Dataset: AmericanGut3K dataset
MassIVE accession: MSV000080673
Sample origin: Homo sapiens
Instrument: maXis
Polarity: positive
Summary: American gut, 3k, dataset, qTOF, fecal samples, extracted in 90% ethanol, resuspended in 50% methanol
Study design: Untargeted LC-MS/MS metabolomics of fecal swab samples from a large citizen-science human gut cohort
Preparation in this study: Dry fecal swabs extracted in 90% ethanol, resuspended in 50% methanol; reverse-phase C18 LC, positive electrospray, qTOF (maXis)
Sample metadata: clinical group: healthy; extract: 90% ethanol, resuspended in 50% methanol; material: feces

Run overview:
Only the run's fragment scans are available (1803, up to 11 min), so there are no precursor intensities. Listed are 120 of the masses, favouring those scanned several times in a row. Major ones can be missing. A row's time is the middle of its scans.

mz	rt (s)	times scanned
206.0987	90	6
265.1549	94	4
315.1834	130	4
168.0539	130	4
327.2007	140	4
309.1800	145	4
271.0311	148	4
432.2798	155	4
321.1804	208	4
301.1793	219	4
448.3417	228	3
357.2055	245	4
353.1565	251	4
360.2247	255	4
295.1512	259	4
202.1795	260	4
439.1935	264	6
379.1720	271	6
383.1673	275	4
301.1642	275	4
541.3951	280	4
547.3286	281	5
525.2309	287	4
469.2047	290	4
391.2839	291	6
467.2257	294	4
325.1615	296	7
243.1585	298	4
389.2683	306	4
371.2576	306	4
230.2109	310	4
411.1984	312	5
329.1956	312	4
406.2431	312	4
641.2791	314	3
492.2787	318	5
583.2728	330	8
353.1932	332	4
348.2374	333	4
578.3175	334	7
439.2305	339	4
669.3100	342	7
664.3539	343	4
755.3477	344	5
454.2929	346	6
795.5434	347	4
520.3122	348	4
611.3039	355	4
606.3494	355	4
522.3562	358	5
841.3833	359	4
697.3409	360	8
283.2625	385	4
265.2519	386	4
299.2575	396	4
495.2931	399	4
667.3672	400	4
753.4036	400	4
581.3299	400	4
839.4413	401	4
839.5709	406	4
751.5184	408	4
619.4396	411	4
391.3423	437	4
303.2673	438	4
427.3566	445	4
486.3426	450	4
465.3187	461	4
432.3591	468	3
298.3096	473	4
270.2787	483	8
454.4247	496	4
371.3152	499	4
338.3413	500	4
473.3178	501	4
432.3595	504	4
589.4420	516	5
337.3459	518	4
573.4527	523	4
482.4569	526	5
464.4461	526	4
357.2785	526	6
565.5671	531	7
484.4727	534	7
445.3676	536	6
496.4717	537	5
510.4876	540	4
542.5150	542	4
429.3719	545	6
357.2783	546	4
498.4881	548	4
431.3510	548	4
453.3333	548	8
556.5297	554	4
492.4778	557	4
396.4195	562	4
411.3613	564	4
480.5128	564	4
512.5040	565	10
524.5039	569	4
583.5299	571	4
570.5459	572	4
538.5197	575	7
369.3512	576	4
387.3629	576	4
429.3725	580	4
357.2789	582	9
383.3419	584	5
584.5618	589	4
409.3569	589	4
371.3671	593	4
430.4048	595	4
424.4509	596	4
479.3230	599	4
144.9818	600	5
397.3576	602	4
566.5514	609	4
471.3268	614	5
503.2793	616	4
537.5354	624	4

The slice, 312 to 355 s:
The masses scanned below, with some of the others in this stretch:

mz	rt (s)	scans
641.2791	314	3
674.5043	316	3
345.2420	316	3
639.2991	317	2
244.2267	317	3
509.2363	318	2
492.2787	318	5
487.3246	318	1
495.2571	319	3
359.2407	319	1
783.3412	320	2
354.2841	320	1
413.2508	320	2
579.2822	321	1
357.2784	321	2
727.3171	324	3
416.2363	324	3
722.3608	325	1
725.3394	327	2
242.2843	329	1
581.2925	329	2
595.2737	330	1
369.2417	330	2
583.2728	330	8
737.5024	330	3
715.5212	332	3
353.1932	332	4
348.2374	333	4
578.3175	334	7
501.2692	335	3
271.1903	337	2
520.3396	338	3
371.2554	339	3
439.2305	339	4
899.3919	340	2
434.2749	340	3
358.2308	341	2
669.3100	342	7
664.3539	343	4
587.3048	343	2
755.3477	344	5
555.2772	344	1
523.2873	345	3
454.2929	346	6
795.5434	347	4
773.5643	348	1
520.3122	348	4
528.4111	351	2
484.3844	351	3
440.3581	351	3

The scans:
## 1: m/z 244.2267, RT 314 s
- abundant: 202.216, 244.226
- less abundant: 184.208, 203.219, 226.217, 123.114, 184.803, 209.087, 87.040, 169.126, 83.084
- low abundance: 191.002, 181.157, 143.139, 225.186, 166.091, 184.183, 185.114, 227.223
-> Ion C14H30NO2+, likely [M+H]+ of C14H29NO2; structure open. This scan alone may not settle the call.
Structure candidates for C14H29NO2 [M+H]+, most likely first: N-(12-hydroxydodecyl)acetamide, CC(=O)NCCCCCCCCCCCCO: 0.28; N-[(11R)-11-hydroxydodecyl]acetamide, CC(=O)NCCCCCCCCCCC(C)O: 0.06; other: 0.66
Peaks: 244.226 C14H30NO2+ precursor; 226.217 C14H28NO+; 202.216 C12H28NO+

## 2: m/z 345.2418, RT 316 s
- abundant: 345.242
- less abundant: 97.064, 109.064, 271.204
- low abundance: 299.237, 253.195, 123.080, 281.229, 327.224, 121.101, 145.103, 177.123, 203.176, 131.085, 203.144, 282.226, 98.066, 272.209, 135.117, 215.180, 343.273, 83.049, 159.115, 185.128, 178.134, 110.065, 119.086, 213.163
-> [M+H]+ of C22H32O3; best candidate, uncertain: 3-oxo-23,24-bisnor-4-cholenoate, CC(C(=O)O)C1CCC2C3CCC4=CC(=O)CCC4(C)C3CCC12C. Class: Steroids and steroid derivatives.
Structure candidates for C22H32O3 [M+H]+, most likely first: 3-oxo-23,24-bisnor-4-cholenoate, CC(C(=O)O)C1CCC2C3CCC4=CC(=O)CCC4(C)C3CCC12C: 0.54; CC(O)(C=O)C1CCC2C3CCC4=CC(=O)CCC4(C)C3CCC21C: 0.06; Testosterone propionate, CCC(=O)OC1CCC2C3CC=C4CC(=O)CCC4(C)C3CCC12C: 0.04; other: 0.36
Peaks: 345.242 C22H33O3+ precursor; 299.237 C21H31O+; 271.204 C19H27O+; 253.195 C19H25+; 215.180 C16H23+; 213.163 C16H21+; 135.117 C10H15+; 131.085 C10H11+; 123.080 C8H11O+; 121.101 C9H13+; 119.086 C9H11+; 109.064 C7H9O+; 97.064 C6H9O+; 83.049 C5H7O+

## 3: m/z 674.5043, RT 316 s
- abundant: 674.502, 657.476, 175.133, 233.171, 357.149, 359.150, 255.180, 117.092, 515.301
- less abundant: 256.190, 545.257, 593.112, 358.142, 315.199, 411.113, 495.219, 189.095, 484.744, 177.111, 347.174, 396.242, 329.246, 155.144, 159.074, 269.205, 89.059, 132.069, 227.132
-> Ion formula C33H72NO12+; adduct and structure open. This scan alone may not settle the call.

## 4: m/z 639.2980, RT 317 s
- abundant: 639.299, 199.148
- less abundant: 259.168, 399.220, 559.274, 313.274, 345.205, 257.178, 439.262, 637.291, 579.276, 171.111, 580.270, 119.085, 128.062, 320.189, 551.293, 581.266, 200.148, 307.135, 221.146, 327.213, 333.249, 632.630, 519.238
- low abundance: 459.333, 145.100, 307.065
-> Ion formula probably C30H48NaO13+. This scan alone may not settle the call.
Peaks: 639.299 C30H48NaO13+ precursor; 579.276 C28H44NaO11+; 519.238 C22H40NaO12+; 399.220 C17H35O10+; 345.205 C21H29O4+; 327.213 C16H32NaO5+; 313.274 C19H37O3+; 307.135 C11H24NaO8+; 259.168 C17H23O2+; 199.148 C15H19+; 128.062 C10H8+•; 119.085 C9H11+

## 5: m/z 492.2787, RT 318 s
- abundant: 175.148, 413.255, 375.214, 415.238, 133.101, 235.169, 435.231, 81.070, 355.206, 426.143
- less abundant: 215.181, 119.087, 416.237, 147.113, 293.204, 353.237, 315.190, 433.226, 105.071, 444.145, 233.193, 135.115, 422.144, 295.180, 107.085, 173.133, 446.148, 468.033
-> Ion formula probably C23H42NO10+. This scan alone may not settle the call.
Peaks: 416.237 C21H36O8+•; 413.255 C22H37O7+; 375.214 C22H31O5+; 235.169 C15H23O2+; 175.148 C13H19+; 133.101 C10H13+; 107.085 C8H11+; 81.070 C6H9+

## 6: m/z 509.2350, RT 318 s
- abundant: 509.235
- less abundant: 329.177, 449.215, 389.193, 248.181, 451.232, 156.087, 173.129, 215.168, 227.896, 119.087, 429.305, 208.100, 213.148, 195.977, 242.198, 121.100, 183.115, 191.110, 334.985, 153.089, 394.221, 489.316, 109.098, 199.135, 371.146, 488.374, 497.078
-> Ion formula probably C24H38NaO10+. This scan alone may not settle the call.

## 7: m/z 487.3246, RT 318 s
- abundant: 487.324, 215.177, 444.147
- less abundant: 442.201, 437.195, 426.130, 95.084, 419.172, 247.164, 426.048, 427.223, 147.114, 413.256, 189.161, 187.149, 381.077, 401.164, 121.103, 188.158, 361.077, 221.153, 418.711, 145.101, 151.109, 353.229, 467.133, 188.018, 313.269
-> Small ions: 145.101 C11H13+. Formula: undetermined. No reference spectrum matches.

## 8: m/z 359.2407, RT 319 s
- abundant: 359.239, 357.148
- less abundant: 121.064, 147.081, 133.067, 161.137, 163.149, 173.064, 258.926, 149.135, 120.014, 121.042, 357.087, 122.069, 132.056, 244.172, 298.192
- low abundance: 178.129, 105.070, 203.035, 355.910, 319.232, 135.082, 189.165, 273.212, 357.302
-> Small ions: 163.149 C12H19+, 105.070 C8H9+. Formula: undetermined. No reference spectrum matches.

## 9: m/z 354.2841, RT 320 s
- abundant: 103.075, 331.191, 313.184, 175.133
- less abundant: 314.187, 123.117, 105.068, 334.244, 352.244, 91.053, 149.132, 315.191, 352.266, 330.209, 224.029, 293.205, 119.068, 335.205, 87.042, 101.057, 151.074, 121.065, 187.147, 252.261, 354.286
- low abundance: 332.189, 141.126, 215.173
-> Ion formula probably C17H40NO6+. This scan alone may not settle the call. Some main peaks are unassigned, so the spectrum may be mixed.

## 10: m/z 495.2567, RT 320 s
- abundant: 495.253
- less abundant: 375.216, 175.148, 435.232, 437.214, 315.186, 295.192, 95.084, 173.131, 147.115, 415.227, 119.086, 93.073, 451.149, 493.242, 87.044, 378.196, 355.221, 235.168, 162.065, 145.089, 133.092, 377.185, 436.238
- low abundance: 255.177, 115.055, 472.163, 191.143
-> Ion formula probably C24H40NaO9+. This scan alone may not settle the call.
Peaks: 495.253 C24H40NaO9+ precursor; 435.232 C22H36NaO7+; 415.227 C19H36NaO8+; 375.216 C22H31O5+; 191.143 C13H19O+; 175.148 C13H19+; 173.131 C13H17+; 119.086 C9H11+; 115.055 C9H7+; 87.044 C4H7O2+

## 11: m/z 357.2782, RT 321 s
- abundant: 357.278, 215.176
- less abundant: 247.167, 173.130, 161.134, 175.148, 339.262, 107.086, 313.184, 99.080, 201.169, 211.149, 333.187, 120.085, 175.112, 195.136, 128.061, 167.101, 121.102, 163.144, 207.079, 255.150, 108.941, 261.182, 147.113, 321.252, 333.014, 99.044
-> Ion formula C24H37O2+; adduct and structure open.

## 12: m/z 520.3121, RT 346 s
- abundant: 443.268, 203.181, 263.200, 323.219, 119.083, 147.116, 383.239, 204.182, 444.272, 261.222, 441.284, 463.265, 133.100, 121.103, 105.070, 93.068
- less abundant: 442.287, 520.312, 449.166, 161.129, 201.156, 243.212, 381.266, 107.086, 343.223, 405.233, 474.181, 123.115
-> Ion formula probably C25H46NO10+. This scan alone may not settle the call.

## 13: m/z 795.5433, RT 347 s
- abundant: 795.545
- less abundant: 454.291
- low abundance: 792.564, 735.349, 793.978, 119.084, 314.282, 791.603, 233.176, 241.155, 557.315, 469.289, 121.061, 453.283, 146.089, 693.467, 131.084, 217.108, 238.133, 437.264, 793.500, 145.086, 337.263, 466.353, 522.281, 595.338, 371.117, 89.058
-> Ion formula probably C39H80NaO14+. Another ion of the same compound would help confirm this.

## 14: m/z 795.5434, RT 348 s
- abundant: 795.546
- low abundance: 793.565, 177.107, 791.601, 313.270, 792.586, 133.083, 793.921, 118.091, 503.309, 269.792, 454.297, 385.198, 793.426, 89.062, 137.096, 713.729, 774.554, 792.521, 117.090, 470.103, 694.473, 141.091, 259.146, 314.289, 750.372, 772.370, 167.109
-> Ion formula probably C39H80NaO14+. Another ion of the same compound would help confirm this.

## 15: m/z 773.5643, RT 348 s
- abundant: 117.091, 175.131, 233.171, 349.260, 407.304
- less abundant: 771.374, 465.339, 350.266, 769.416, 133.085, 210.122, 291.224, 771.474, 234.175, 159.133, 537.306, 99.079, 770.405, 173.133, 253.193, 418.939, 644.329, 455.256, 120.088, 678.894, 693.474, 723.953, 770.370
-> Likely CC(O)COC(C)COC(C)COC(C)COC(C)COC(C)COC(C)COC(C)COC(C)COC(C)COC(C)COC(C)COC(C)CO (C39H80O14, [M+H]+).

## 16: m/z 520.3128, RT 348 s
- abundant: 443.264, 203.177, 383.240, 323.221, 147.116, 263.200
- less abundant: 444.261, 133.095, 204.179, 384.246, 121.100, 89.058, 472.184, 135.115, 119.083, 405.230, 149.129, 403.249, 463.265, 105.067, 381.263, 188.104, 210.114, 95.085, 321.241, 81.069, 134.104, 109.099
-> Ion formula C25H46NO10+; adduct and structure open. This scan alone may not settle the call.
Peaks: 444.261 C22H38NO8+; 443.264 C23H39O8+; 403.249 C24H35O5+; 383.240 C21H35O6+; 381.263 C22H37O5+; 323.221 C19H31O4+; 321.241 C20H33O3+; 263.200 C17H27O2+; 147.116 C11H15+; 121.100 C9H13+; 95.085 C7H11+; 81.069 C6H9+

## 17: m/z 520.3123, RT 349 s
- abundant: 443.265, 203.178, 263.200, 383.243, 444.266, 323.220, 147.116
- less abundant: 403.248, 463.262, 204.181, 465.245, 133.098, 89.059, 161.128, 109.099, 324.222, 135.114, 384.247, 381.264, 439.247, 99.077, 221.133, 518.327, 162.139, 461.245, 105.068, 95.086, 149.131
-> Ion formula C25H46NO10+; adduct and structure open. This scan alone may not settle the call.
Peaks: 443.265 C23H39O8+; 403.248 C24H35O5+; 383.243 C21H35O6+; 381.264 C22H37O5+; 323.220 C19H31O4+; 263.200 C17H27O2+; 221.133 C17H17+; 203.178 C15H23+; 147.116 C11H15+; 95.086 C7H11+; 89.059 C4H9O2+

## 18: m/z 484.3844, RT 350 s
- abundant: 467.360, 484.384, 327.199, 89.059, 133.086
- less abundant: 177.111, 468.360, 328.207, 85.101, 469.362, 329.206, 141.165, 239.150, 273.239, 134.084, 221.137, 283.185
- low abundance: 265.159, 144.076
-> Tentatively CCCCCCCCCCOCCOCCOCCOCCOCCOCCOCCO or a related isomer (C24H50O8, [M+NH4]+). Class: Organooxygen compounds.
Peaks: 484.384 C24H54NO8+ precursor; 467.360 C24H51O8+; 327.199 C14H31O8+; 221.137 C10H21O5+; 177.111 C8H17O4+; 133.086 C6H13O3+; 89.059 C4H9O2+; 85.101 C6H13+

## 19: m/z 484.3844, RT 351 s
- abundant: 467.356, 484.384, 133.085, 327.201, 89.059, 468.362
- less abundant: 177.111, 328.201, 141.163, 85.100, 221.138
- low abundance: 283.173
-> Tentatively CCCCCCCCCCOCCOCCOCCOCCOCCOCCOCCO or a related isomer (C24H50O8, [M+NH4]+). Class: Organooxygen compounds.
Peaks: 484.384 C24H54NO8+ precursor; 467.356 C24H51O8+; 327.201 C14H31O8+; 221.138 C10H21O5+; 177.111 C8H17O4+; 141.163 C10H21+; 133.085 C6H13O3+; 89.059 C4H9O2+

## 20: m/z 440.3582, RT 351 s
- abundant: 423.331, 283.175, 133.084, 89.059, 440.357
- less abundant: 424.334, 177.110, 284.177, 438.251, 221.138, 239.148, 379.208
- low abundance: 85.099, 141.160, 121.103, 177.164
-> Ion C22H50NO7+, likely [M+NH4]+ of C22H46O7; structure open. Class: Organooxygen compounds. This scan alone may not settle the call.
Structure candidates for C22H46O7 [M+NH4]+, most likely first: CCCCCCCCCCOCCOCCOCCOCCOCCOCCO: 0.37; CCCCCCCCC(C)OCCOCCOCCOCCOCCOCCO (in silico): 0.04; CCCCCC(CCC)COCCOCCOCCOCCOCCOCCO: 0.04; other: 0.55
Peaks: 440.357 C22H50NO7+ precursor; 423.331 C22H47O7+; 283.175 C12H27O7+; 239.148 C10H23O6+; 221.138 C10H21O5+; 177.164 C13H21+; 89.059 C4H9O2+

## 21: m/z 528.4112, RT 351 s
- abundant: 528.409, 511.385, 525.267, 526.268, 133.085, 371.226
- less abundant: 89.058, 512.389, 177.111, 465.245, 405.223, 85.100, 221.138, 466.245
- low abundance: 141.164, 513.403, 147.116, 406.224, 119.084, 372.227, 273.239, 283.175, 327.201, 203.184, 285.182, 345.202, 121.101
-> Ion C26H58NO9+, likely [M+NH4]+ of C26H54O9; structure open.

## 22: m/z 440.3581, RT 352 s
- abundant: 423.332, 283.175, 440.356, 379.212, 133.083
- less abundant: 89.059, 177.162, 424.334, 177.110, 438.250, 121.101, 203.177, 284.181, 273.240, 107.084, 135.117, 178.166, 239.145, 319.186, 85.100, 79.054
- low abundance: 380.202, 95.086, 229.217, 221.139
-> Ion C22H50NO7+, likely [M+NH4]+ of C22H46O7; structure open. Class: Organooxygen compounds. This scan alone may not settle the call.
Structure candidates for C22H46O7 [M+NH4]+, most likely first: CCCCCCCCCCOCCOCCOCCOCCOCCOCCO: 0.37; CCCCCCCCC(C)OCCOCCOCCOCCOCCOCCO (in silico): 0.04; CCCCCC(CCC)COCCOCCOCCOCCOCCOCCO: 0.04; other: 0.55
Peaks: 440.356 C22H50NO7+ precursor; 423.332 C22H47O7+; 283.175 C12H27O7+; 229.217 C14H29O2+; 221.139 C10H21O5+; 135.117 C10H15+; 121.101 C9H13+; 107.084 C8H11+; 95.086 C7H11+; 89.059 C4H9O2+; 85.100 C6H13+; 79.054 C6H7+

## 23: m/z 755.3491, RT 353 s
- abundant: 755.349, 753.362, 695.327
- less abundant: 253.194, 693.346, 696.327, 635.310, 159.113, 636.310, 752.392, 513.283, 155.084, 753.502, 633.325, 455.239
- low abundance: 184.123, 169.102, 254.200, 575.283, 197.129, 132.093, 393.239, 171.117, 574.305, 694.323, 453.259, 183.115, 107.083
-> Precursor loses C2H4O2 to 695.327, C6H12O6 to 575.283. Small ions: 171.117 C13H15+. Formula: undetermined. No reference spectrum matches.

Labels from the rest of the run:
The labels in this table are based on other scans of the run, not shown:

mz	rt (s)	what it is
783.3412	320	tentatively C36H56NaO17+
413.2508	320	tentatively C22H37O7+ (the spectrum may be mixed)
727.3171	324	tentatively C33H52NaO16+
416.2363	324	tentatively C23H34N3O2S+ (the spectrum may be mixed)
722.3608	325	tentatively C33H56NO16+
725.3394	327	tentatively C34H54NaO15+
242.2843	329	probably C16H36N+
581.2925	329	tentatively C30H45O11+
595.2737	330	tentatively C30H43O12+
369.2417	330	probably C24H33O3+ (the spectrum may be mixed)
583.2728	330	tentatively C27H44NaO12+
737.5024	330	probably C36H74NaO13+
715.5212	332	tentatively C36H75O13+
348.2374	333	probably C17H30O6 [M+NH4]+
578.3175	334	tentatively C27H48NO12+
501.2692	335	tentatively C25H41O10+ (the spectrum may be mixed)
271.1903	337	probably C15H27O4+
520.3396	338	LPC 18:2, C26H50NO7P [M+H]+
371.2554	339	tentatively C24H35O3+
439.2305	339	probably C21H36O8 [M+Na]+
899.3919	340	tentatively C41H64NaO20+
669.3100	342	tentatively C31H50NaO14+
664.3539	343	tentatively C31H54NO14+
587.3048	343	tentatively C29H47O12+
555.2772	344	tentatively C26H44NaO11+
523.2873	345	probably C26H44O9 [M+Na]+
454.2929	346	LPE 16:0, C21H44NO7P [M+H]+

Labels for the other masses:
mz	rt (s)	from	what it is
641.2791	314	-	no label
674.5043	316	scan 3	probably C33H72NO12+
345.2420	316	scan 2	tentatively 3-oxo-23,24-bisnor-4-cholenoate, C22H32O3 [M+H]+
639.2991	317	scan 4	tentatively C30H48NaO13+
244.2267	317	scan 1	probably C14H29NO2 [M+H]+
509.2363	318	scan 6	tentatively C24H38NaO10+
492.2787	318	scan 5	tentatively C23H42NO10+
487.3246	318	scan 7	no label
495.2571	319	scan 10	tentatively C24H40NaO9+
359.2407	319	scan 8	no label
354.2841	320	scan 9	tentatively C17H40NO6+ (the spectrum may be mixed)
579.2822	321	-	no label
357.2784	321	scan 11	probably C24H37O2+
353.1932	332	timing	probably [M+Na]+ of the molecule that gives 348.2374 (C17H30O6)
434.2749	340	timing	probably [M+NH4]+ of the molecule that gives 439.2305 (C21H36O8)
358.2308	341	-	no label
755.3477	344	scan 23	no label
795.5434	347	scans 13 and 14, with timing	probably [M+Na]+ of the molecule that gives 773.5643 (C39H80O14), usually a lab contaminant
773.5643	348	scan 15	likely CC(O)COC(C)COC(C)COC(C)COC(C)COC(C)COC(C)COC(C)COC(C)COC(C)COC(C)COC(C)COC(C)CO, C39H80O14 [M+H]+, usually a lab contaminant
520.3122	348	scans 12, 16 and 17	tentatively C25H46NO10+
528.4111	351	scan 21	probably C26H54O9 [M+NH4]+
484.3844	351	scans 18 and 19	tentatively CCCCCCCCCCOCCOCCOCCOCCOCCOCCOCCO or an isomer, C24H50O8 [M+NH4]+, usually a lab contaminant
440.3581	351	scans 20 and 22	probably C22H46O7 [M+NH4]+

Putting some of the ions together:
- At 333 s, 2 masses probably come from one molecule, C17H30O6: 348.2374 [M+NH4]+ and 353.1932 [M+Na]+.
- At 339 s, 2 masses probably come from one molecule, C21H36O8: 439.2305 [M+Na]+ and 434.2749 [M+NH4]+.
- At 348 s, 2 masses probably come from one molecule, likely CC(O)COC(C)COC(C)COC(C)COC(C)COC(C)COC(C)COC(C)COC(C)COC(C)COC(C)COC(C)COC(C)CO (C39H80O14), usually a lab contaminant: 773.5643 [M+H]+ and 795.5434 [M+Na]+.